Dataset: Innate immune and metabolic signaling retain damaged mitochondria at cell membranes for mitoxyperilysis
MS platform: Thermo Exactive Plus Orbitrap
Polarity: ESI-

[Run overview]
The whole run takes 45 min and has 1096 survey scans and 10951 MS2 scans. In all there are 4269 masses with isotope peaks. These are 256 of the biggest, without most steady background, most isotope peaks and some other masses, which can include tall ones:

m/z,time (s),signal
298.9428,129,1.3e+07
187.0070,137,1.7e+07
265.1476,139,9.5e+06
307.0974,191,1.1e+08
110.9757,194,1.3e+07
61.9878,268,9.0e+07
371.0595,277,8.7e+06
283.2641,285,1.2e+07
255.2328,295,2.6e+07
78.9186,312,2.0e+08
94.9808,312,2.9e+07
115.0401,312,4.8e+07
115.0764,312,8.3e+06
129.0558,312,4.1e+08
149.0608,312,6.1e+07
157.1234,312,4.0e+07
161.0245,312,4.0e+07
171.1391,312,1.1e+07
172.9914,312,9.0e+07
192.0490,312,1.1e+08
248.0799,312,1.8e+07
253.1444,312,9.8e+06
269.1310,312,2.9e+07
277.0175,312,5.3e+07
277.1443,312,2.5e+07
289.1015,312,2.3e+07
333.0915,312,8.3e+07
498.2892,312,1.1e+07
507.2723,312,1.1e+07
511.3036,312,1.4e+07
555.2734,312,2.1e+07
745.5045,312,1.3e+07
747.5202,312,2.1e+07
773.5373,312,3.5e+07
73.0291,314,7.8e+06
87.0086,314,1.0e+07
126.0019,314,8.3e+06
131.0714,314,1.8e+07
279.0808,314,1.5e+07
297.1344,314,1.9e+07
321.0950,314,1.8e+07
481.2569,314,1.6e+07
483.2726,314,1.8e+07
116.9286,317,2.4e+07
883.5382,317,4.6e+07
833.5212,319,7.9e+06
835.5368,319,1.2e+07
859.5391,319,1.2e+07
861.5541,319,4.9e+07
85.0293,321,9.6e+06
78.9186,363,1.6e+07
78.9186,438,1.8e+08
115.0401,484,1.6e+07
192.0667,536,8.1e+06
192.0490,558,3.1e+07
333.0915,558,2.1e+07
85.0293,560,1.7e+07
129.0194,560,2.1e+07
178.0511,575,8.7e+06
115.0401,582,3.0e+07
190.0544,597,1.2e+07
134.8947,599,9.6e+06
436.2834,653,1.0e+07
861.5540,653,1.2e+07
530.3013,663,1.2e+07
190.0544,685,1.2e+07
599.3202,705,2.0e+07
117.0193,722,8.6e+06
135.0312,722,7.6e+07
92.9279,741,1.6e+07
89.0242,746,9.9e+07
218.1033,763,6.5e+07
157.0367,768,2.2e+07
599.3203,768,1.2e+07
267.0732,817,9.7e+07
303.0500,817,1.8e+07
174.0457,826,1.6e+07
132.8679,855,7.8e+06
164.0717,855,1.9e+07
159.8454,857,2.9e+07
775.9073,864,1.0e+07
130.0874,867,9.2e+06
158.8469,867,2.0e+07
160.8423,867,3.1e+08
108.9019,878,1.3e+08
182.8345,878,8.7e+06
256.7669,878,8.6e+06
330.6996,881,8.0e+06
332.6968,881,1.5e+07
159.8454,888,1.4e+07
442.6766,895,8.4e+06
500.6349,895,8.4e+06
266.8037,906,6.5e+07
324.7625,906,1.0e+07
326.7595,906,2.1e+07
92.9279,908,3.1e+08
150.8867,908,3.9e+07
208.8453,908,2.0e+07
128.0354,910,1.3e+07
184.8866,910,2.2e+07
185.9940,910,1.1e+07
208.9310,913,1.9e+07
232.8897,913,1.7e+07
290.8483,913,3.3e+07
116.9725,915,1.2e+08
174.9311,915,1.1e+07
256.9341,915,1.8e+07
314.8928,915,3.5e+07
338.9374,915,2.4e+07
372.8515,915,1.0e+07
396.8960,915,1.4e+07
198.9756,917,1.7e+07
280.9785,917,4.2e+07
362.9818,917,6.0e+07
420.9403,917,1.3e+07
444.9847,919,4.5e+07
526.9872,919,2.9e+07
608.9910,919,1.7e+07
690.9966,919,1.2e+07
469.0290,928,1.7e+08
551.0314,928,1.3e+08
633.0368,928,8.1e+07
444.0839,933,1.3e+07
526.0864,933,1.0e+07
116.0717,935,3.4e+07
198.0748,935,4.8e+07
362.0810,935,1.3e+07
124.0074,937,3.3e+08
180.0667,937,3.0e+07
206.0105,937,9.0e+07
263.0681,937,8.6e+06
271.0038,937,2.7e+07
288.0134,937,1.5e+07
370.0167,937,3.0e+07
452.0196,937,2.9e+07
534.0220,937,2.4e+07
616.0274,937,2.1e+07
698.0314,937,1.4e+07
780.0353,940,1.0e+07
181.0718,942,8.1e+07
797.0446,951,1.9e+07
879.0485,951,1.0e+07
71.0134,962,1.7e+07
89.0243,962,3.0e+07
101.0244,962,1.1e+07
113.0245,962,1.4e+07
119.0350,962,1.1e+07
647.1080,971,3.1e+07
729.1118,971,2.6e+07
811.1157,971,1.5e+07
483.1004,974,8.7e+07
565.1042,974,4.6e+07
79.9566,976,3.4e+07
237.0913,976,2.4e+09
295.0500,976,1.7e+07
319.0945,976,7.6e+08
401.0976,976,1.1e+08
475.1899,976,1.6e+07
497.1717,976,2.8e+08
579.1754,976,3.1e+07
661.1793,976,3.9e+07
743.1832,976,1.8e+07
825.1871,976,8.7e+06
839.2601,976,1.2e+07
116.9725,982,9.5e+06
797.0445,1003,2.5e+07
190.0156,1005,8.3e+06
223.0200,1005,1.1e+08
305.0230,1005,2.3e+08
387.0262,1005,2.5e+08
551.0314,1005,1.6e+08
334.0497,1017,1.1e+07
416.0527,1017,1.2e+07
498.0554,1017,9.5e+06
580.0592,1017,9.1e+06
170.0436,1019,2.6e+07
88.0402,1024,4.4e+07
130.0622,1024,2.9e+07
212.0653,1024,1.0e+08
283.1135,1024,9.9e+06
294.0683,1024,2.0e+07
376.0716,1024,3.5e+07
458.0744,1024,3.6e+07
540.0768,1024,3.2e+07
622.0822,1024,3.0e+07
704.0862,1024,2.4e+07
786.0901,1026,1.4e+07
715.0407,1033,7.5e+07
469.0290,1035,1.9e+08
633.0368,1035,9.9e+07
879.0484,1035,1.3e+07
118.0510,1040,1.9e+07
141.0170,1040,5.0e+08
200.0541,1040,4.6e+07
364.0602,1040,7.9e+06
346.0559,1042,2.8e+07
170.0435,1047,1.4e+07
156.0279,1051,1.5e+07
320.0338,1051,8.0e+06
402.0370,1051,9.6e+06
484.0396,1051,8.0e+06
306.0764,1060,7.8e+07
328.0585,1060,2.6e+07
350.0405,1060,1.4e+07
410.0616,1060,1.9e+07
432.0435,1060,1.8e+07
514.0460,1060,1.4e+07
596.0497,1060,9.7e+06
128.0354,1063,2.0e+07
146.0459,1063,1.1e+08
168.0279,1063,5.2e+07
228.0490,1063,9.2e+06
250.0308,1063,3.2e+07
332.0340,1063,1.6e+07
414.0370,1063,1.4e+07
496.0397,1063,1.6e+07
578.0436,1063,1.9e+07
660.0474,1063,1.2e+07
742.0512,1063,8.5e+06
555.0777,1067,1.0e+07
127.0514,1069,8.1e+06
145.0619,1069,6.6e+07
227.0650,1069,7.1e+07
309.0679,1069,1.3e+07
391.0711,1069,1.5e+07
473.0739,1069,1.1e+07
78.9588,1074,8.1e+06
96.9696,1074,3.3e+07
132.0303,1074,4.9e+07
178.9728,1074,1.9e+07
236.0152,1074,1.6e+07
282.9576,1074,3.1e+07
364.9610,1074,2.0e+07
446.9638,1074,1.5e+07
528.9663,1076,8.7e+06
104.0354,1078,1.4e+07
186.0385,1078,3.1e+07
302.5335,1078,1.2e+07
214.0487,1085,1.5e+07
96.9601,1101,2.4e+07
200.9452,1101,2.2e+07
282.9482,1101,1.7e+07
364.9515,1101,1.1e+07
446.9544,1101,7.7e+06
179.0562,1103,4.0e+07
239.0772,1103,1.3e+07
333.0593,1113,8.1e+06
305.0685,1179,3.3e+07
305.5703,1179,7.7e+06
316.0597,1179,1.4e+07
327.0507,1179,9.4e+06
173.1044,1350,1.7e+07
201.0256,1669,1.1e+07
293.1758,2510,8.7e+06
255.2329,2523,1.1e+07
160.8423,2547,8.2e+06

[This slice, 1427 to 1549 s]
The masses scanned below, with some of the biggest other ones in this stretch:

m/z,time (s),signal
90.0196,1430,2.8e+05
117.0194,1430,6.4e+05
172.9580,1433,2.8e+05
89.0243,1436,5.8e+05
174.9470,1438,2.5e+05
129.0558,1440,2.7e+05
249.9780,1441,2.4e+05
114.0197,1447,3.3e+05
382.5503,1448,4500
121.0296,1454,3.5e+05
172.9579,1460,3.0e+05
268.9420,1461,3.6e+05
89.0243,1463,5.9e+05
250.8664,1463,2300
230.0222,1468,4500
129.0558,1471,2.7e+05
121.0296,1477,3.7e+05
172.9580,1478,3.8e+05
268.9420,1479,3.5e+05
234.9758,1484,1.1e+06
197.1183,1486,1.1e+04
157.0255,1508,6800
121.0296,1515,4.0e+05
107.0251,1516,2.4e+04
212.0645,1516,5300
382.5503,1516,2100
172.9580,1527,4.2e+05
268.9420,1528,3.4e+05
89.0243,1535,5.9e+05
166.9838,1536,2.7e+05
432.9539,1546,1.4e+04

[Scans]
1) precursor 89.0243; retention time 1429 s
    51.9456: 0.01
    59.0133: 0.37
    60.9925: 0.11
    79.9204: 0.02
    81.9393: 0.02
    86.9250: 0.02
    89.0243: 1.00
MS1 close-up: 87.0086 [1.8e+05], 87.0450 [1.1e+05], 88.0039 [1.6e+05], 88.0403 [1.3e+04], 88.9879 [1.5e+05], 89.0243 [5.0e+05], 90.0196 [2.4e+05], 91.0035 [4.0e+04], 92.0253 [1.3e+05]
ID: Likely formula C3H6O3 ([M-H]-, ion C3H5O3-). Estimated probability 0.95.
Peak formulas, by exact mass: 59.0133 C2H3O2-; 60.9925 CHO3-; 89.0243 C3H5O3- precursor
Candidates for C3H6O3 [M-H]-, with the chance of each: 3-hydroxypropionic acid, O=C(O)CCO (30%); Methoxyacetic acid, COCC(=O)O (9%); oxetane-2,2-diol, OC1(O)CCO1 (9%); other (52%)

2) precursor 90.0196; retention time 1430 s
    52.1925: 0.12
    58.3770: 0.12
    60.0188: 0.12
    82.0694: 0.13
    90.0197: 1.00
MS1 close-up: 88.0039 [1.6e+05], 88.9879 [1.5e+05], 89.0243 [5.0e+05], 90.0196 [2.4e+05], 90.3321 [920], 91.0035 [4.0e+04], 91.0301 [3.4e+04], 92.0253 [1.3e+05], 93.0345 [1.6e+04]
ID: Composition C2H4NO3-; not identified further. This scan alone may not settle the call.

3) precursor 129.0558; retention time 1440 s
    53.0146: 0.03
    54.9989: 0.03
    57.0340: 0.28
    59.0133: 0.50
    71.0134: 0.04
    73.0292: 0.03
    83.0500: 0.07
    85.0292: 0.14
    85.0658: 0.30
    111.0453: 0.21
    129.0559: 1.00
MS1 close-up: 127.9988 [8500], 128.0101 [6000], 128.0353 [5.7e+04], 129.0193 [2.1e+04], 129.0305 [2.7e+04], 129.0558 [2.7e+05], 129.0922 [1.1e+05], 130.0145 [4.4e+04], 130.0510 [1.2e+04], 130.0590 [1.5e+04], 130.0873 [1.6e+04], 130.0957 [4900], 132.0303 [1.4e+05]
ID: Composition C6H9O3-; not identified further. Estimated probability 1.00.
Peak formulas, by exact mass: 57.0340 C3H5O-; 59.0133 C2H3O2-; 71.0134 C3H3O2-; 73.0292 C3H5O2-; 83.0500 C5H7O-; 85.0292 C4H5O2-; 85.0658 C5H9O-; 111.0453 C6H7O2-; 129.0559 C6H9O3- precursor

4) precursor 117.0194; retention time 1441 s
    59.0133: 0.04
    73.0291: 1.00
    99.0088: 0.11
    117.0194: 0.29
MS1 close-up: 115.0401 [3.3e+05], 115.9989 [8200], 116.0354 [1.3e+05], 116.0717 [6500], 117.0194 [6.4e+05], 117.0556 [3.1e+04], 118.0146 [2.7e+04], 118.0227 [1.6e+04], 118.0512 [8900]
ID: Likely Succinic acid, O=C(O)CCC(=O)O (C4H6O4, [M-H]-). Estimated probability 0.78.
Peak formulas, by exact mass: 59.0133 C2H3O2- acetate or sugar cross-ring ion; 73.0291 C3H5O2-; 99.0088 C4H3O3-; 117.0194 C4H5O4- precursor
Candidates for C4H6O4 [M-H]-, with the chance of each: Succinic acid, O=C(O)CCC(=O)O (78%); other (22%)

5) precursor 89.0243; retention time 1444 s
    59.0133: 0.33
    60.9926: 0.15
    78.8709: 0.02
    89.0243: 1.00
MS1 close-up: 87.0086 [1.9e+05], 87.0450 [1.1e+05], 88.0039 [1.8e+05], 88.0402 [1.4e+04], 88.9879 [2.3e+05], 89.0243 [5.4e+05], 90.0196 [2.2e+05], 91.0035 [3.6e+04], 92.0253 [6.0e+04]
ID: Best ion formula, uncertain: C3H5O3-. Estimated probability 0.54.
Peak formulas, by exact mass: 59.0133 C2H3O2-; 60.9926 CHO3-; 89.0243 C3H5O3- precursor

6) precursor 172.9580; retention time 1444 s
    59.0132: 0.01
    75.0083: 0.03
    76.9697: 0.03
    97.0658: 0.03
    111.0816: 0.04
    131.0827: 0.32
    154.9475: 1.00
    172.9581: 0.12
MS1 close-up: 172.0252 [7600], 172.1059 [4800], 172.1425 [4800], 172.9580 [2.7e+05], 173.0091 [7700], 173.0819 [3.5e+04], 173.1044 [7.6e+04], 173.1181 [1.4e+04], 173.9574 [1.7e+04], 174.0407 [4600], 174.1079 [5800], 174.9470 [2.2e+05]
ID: Reads as inorganic or metal-containing ion. Estimated probability 0.80.

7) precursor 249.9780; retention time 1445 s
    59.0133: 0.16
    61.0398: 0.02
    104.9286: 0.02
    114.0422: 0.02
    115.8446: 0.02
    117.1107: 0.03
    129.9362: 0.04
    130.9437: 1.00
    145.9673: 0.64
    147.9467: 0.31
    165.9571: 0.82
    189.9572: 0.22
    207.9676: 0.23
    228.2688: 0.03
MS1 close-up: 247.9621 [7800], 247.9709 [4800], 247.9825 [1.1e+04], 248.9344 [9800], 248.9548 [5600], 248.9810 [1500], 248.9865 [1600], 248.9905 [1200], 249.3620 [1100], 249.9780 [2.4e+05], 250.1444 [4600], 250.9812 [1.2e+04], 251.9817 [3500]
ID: Reads as inorganic or metal-containing ion. Estimated probability 0.80.

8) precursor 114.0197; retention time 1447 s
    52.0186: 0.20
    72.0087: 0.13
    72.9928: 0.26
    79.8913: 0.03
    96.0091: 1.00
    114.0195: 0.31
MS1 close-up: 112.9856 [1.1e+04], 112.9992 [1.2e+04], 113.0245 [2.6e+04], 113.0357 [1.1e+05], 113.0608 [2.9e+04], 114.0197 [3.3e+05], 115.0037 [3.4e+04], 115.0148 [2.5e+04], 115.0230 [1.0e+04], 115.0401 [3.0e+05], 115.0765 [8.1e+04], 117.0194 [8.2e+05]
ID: Composition C4H4NO3-; not identified further. Estimated probability 1.00.
Peak formulas, by exact mass: 52.0186 C3H2N-; 72.0087 C2H2NO2-; 72.9928 C2HO3-; 96.0091 C4H2NO2-; 114.0195 C4H4NO3- precursor

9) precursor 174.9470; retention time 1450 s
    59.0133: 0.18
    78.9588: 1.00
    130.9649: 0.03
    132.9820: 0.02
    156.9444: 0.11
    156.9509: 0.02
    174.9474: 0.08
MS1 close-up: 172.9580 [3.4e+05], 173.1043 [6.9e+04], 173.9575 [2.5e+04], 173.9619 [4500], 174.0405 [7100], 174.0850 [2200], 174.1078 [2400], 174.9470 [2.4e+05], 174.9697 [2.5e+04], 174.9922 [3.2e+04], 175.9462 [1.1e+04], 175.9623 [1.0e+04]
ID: Reads as inorganic or metal-containing ion. Estimated probability 0.80.

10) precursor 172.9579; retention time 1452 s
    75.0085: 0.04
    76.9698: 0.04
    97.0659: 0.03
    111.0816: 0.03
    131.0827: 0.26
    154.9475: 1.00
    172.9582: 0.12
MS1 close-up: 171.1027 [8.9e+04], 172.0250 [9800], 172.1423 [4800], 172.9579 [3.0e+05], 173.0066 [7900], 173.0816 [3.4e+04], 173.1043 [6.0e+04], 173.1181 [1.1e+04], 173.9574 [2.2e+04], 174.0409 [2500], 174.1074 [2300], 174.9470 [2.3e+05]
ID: Reads as inorganic or metal-containing ion. Estimated probability 0.80.

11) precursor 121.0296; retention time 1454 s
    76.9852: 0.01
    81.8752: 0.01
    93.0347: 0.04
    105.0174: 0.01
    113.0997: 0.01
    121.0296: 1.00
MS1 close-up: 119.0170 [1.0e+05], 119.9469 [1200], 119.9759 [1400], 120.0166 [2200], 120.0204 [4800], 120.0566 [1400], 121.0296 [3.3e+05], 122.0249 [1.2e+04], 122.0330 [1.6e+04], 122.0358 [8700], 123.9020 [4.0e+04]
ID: Likely formula C7H6O2 ([M-H]-, ion C7H5O2-).

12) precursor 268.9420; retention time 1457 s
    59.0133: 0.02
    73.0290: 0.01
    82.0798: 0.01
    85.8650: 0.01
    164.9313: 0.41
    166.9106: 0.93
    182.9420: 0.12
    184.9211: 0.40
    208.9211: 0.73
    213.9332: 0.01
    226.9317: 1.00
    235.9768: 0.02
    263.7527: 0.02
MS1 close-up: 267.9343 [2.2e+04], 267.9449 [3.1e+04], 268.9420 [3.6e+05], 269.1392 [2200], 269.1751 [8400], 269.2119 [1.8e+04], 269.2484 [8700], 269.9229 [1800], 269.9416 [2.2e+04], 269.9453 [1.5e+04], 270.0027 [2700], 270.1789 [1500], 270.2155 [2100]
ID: Reads as inorganic or metal-containing ion. Estimated probability 0.80.

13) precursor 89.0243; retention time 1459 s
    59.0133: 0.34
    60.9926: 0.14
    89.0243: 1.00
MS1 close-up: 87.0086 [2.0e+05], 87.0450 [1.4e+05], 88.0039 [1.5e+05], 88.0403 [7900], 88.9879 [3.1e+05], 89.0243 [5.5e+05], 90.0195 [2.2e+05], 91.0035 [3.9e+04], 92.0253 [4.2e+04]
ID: Likely formula C3H6O3 ([M-H]-, ion C3H5O3-). Estimated probability 0.89.
Peak formulas, by exact mass: 59.0133 C2H3O2-; 60.9926 CHO3-; 89.0243 C3H5O3- precursor
Candidates for C3H6O3 [M-H]-, with the chance of each: 3-hydroxypropionic acid, O=C(O)CCO (49%); Dihydroxyacetone, O=C(CO)CO (14%); oxetane-2,2-diol, OC1(O)CCO1 (3%); other (34%)

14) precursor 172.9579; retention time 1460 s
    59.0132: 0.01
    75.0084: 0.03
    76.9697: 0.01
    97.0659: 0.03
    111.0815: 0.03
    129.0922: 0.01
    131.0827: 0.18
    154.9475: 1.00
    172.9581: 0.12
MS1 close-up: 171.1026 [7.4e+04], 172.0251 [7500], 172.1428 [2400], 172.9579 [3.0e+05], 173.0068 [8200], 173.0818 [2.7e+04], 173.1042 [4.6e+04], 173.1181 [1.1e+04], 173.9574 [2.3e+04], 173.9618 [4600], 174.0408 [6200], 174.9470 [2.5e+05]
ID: Reads as inorganic or metal-containing ion. Estimated probability 0.80.

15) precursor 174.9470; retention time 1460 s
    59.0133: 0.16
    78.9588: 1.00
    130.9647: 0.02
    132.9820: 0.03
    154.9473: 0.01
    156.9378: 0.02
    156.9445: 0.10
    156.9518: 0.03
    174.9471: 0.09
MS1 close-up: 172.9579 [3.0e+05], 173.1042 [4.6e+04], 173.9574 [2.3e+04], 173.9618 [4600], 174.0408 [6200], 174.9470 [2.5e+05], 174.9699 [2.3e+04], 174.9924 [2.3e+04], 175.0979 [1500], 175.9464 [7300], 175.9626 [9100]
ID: Reads as inorganic or metal-containing ion. Estimated probability 0.80.

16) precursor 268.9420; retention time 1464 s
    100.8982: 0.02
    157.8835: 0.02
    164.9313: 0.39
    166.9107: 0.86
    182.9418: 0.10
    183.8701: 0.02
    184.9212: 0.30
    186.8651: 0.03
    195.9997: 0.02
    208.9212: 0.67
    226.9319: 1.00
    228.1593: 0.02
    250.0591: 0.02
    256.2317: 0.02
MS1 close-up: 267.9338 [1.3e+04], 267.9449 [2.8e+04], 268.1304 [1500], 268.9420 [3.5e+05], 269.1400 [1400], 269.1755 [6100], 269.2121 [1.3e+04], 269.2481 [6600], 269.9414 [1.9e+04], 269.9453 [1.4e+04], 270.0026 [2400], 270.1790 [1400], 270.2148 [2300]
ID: Reads as inorganic or metal-containing ion. Estimated probability 0.80.

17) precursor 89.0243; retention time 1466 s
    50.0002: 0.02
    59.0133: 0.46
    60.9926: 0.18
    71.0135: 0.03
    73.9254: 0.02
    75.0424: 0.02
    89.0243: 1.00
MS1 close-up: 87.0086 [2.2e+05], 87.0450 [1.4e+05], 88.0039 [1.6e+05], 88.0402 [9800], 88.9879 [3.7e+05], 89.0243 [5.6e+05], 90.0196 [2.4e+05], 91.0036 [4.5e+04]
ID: Likely formula C3H6O3 ([M-H]-, ion C3H5O3-). Estimated probability 0.89.
Peak formulas, by exact mass: 59.0133 C2H3O2-; 60.9926 CHO3-; 71.0135 C3H3O2-; 89.0243 C3H5O3- precursor
Candidates for C3H6O3 [M-H]-, with the chance of each: 3-hydroxypropionic acid, O=C(O)CCO (49%); Dihydroxyacetone, O=C(CO)CO (14%); oxetane-2,2-diol, OC1(O)CCO1 (3%); other (34%)

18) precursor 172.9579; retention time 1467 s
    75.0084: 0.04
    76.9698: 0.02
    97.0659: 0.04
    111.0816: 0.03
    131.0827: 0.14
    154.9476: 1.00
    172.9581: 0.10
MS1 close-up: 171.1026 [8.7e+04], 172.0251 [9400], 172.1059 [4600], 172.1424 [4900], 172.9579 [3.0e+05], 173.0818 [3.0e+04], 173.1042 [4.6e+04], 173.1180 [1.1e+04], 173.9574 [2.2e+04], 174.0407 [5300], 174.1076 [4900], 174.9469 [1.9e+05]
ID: Reads as inorganic or metal-containing ion. Estimated probability 0.80.

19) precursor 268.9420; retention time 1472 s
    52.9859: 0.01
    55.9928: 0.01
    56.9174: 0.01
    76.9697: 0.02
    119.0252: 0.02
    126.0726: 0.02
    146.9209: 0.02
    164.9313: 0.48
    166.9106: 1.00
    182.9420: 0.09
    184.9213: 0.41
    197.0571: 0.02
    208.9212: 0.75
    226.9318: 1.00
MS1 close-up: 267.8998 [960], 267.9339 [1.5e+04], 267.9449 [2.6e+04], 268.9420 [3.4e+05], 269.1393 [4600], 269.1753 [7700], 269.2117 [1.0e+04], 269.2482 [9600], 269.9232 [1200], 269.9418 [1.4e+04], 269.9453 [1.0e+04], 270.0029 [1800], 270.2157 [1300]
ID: Reads as inorganic or metal-containing ion. Estimated probability 0.80.

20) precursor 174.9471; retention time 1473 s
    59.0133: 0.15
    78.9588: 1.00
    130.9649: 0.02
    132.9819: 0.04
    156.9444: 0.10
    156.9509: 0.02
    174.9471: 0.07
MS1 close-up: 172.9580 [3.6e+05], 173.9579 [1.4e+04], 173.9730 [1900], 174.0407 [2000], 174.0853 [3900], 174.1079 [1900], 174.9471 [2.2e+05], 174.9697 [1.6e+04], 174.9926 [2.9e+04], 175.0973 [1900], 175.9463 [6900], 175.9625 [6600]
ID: Reads as inorganic or metal-containing ion. Estimated probability 0.80.

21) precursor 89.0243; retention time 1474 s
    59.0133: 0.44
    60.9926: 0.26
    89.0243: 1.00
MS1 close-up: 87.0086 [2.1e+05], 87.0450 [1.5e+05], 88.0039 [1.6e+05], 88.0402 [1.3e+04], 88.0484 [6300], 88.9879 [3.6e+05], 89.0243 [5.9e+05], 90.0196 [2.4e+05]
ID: Likely formula C3H6O3 ([M-H]-, ion C3H5O3-). Estimated probability 0.86.
Peak formulas, by exact mass: 59.0133 C2H3O2-; 60.9926 CHO3-; 89.0243 C3H5O3- precursor
Candidates for C3H6O3 [M-H]-, with the chance of each: 3-hydroxypropionic acid, O=C(O)CCO (23%); Dihydroxyacetone, O=C(CO)CO (6%); monoethyl carbonate, CCOC(=O)O (5%); oxetane-2,2-diol, OC1(O)CCO1 (5%); other (61%)

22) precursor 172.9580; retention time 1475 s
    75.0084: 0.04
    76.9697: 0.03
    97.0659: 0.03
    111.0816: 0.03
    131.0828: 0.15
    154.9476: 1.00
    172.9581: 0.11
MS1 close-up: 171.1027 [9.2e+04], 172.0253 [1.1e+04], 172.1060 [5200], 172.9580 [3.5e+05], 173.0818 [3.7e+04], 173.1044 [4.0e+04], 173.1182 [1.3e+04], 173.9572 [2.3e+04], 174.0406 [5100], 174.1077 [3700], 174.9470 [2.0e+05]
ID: Reads as inorganic or metal-containing ion. Estimated probability 0.80.

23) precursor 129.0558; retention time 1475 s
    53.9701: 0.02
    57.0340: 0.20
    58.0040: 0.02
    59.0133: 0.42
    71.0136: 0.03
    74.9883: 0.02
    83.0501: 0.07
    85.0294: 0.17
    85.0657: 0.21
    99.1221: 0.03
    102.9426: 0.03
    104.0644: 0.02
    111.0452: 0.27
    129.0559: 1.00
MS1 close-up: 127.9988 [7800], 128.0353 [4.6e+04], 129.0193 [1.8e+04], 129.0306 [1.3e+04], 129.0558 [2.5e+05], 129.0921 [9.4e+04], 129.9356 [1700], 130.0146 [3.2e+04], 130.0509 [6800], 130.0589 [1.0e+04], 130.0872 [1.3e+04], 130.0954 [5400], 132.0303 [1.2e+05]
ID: Composition C6H9O3-; not identified further. Estimated probability 1.00.
Peak formulas, by exact mass: 57.0340 C3H5O-; 59.0133 C2H3O2-; 71.0136 C3H3O2-; 83.0501 C5H7O-; 85.0294 C4H5O2-; 85.0657 C5H9O-; 111.0452 C6H7O2-; 129.0559 C6H9O3- precursor

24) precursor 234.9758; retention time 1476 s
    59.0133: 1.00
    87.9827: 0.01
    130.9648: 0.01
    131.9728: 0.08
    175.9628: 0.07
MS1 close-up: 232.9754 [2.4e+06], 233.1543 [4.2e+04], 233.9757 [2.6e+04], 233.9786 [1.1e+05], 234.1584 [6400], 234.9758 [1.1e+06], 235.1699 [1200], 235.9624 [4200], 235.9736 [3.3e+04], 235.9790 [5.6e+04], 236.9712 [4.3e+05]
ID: By mass alone: 59.0133 C2H3O2-. Tentative formulas, best first: C6H4ClN2O6- 0.17. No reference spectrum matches.

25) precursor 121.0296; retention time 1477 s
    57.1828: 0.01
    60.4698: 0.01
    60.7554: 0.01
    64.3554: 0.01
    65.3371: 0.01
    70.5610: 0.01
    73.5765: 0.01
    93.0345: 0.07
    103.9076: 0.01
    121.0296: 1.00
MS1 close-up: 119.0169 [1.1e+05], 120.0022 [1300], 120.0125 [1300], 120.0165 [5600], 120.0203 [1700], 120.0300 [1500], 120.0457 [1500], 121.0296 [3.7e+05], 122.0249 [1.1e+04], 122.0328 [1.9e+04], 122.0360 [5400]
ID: Composition C7H5O2-; not identified further. This scan alone may not settle the call.

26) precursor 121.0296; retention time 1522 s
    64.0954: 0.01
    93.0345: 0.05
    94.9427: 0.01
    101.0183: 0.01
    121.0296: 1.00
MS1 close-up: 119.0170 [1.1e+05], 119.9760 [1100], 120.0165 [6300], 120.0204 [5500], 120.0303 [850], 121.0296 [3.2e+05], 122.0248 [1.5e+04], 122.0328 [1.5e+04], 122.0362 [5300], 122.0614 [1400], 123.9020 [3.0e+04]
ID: Likely formula C7H6O2 ([M-H]-, ion C7H5O2-). Estimated probability 0.94.
Peak formulas, by exact mass: 93.0345 C6H5O-; 121.0296 C7H5O2- precursor

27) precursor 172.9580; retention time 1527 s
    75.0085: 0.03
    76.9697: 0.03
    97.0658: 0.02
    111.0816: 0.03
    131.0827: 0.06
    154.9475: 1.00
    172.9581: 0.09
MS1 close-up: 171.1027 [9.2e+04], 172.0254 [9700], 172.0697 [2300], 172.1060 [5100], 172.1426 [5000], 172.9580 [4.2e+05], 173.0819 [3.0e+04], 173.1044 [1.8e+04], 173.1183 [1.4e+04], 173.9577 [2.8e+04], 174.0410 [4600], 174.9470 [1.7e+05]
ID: Reads as inorganic or metal-containing ion. Estimated probability 0.80.

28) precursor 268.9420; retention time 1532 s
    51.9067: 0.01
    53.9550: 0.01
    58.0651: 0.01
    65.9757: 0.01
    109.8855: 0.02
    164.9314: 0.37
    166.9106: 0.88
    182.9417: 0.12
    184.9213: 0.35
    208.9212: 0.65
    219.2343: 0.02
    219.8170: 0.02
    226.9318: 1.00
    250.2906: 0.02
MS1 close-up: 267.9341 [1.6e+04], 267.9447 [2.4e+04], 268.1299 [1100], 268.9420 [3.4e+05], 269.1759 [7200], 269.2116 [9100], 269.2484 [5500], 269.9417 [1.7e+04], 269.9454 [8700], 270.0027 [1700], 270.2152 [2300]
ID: Reads as inorganic or metal-containing ion. Estimated probability 0.80.

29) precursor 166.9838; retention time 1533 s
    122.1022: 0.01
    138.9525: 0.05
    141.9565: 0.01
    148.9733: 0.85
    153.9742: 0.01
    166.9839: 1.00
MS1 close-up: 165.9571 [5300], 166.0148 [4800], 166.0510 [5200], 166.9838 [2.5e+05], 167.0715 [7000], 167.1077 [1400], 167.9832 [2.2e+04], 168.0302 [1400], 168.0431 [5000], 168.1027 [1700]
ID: Reads as inorganic or metal-containing ion. Estimated probability 0.65.

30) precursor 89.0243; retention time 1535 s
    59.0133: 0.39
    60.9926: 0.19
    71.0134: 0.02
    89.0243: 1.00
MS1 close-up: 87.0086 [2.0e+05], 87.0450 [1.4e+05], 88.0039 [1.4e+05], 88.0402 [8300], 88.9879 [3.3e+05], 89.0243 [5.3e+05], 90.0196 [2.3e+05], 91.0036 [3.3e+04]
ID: Likely formula C3H6O3 ([M-H]-, ion C3H5O3-). Estimated probability 0.89.
Peak formulas, by exact mass: 59.0133 C2H3O2-; 60.9926 CHO3-; 71.0134 C3H3O2-; 89.0243 C3H5O3- precursor
Candidates for C3H6O3 [M-H]-, with the chance of each: 3-hydroxypropionic acid, O=C(O)CCO (49%); Dihydroxyacetone, O=C(CO)CO (14%); oxetane-2,2-diol, OC1(O)CCO1 (3%); other (34%)

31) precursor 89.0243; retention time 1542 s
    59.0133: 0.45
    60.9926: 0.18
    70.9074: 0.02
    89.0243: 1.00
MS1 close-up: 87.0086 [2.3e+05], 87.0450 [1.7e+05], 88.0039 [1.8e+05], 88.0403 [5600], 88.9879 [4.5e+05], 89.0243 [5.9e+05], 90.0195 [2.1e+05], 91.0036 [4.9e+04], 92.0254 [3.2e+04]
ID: Likely formula C3H6O3 ([M-H]-, ion C3H5O3-). Estimated probability 0.73.
Peak formulas, by exact mass: 59.0133 C2H3O2-; 60.9926 CHO3-; 89.0243 C3H5O3- precursor
Candidates for C3H6O3 [M-H]-, with the chance of each: 3-hydroxypropionic acid, O=C(O)CCO (14%); oxetane-2,2-diol, OC1(O)CCO1 (9%); Methoxyacetic acid, COCC(=O)O (8%); 2-methyloxirane-2,3-diol, CC1(O)OC1O (5%); 3-(hydroxymethyl)oxiran-2-ol, OCC1OC1O (5%); other (59%)

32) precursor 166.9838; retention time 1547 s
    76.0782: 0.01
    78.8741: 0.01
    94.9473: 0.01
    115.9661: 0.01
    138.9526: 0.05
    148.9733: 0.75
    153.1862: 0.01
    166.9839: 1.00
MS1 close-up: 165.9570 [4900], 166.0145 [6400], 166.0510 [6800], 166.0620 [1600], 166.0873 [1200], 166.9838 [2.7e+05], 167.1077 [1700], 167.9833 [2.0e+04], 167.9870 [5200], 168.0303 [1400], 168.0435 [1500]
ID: Reads as inorganic or metal-containing ion. Estimated probability 0.65.

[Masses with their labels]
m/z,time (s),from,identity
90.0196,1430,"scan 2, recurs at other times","probably C2H4NO3- (perhaps background, or a peak's tail)"
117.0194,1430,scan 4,"likely Succinic acid, C4H6O4 [M-H]-"
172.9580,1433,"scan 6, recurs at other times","probably an inorganic or metal-containing ion (perhaps background, or a peak's tail)"
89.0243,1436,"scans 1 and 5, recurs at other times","probably C3H6O3 [M-H]- (perhaps background, or a peak's tail)"
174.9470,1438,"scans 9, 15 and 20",probably an inorganic or metal-containing ion
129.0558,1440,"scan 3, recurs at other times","C6H9O3- (perhaps background, or a peak's tail)"
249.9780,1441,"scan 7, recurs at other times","probably an inorganic or metal-containing ion (perhaps background, or a peak's tail)"
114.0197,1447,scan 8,C4H4NO3-
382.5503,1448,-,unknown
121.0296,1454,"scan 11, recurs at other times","probably C7H6O2 [M-H]- (perhaps background, or a peak's tail)"
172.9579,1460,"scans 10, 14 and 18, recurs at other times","probably an inorganic or metal-containing ion (perhaps background, or a peak's tail)"
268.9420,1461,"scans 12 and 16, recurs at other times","probably an inorganic or metal-containing ion (perhaps background, or a peak's tail)"
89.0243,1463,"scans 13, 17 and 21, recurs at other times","probably C3H6O3 [M-H]- (perhaps background, or a peak's tail)"
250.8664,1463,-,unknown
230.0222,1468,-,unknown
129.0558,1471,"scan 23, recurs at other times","C6H9O3- (perhaps background, or a peak's tail)"
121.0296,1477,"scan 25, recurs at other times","probably C7H5O2- (perhaps background, or a peak's tail)"
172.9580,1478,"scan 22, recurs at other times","probably an inorganic or metal-containing ion (perhaps background, or a peak's tail)"
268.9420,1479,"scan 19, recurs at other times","probably an inorganic or metal-containing ion (perhaps background, or a peak's tail)"
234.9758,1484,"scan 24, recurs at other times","unknown (perhaps background, or a peak's tail)"
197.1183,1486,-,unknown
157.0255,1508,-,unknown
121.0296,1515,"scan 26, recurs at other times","probably C7H6O2 [M-H]- (perhaps background, or a peak's tail)"
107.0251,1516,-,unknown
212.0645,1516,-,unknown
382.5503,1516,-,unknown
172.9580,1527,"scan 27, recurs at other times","probably an inorganic or metal-containing ion (perhaps background, or a peak's tail)"
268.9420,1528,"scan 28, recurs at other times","probably an inorganic or metal-containing ion (perhaps background, or a peak's tail)"
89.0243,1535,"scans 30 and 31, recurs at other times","probably C3H6O3 [M-H]- (perhaps background, or a peak's tail)"
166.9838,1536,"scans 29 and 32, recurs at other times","probably an inorganic or metal-containing ion (perhaps background, or a peak's tail)"
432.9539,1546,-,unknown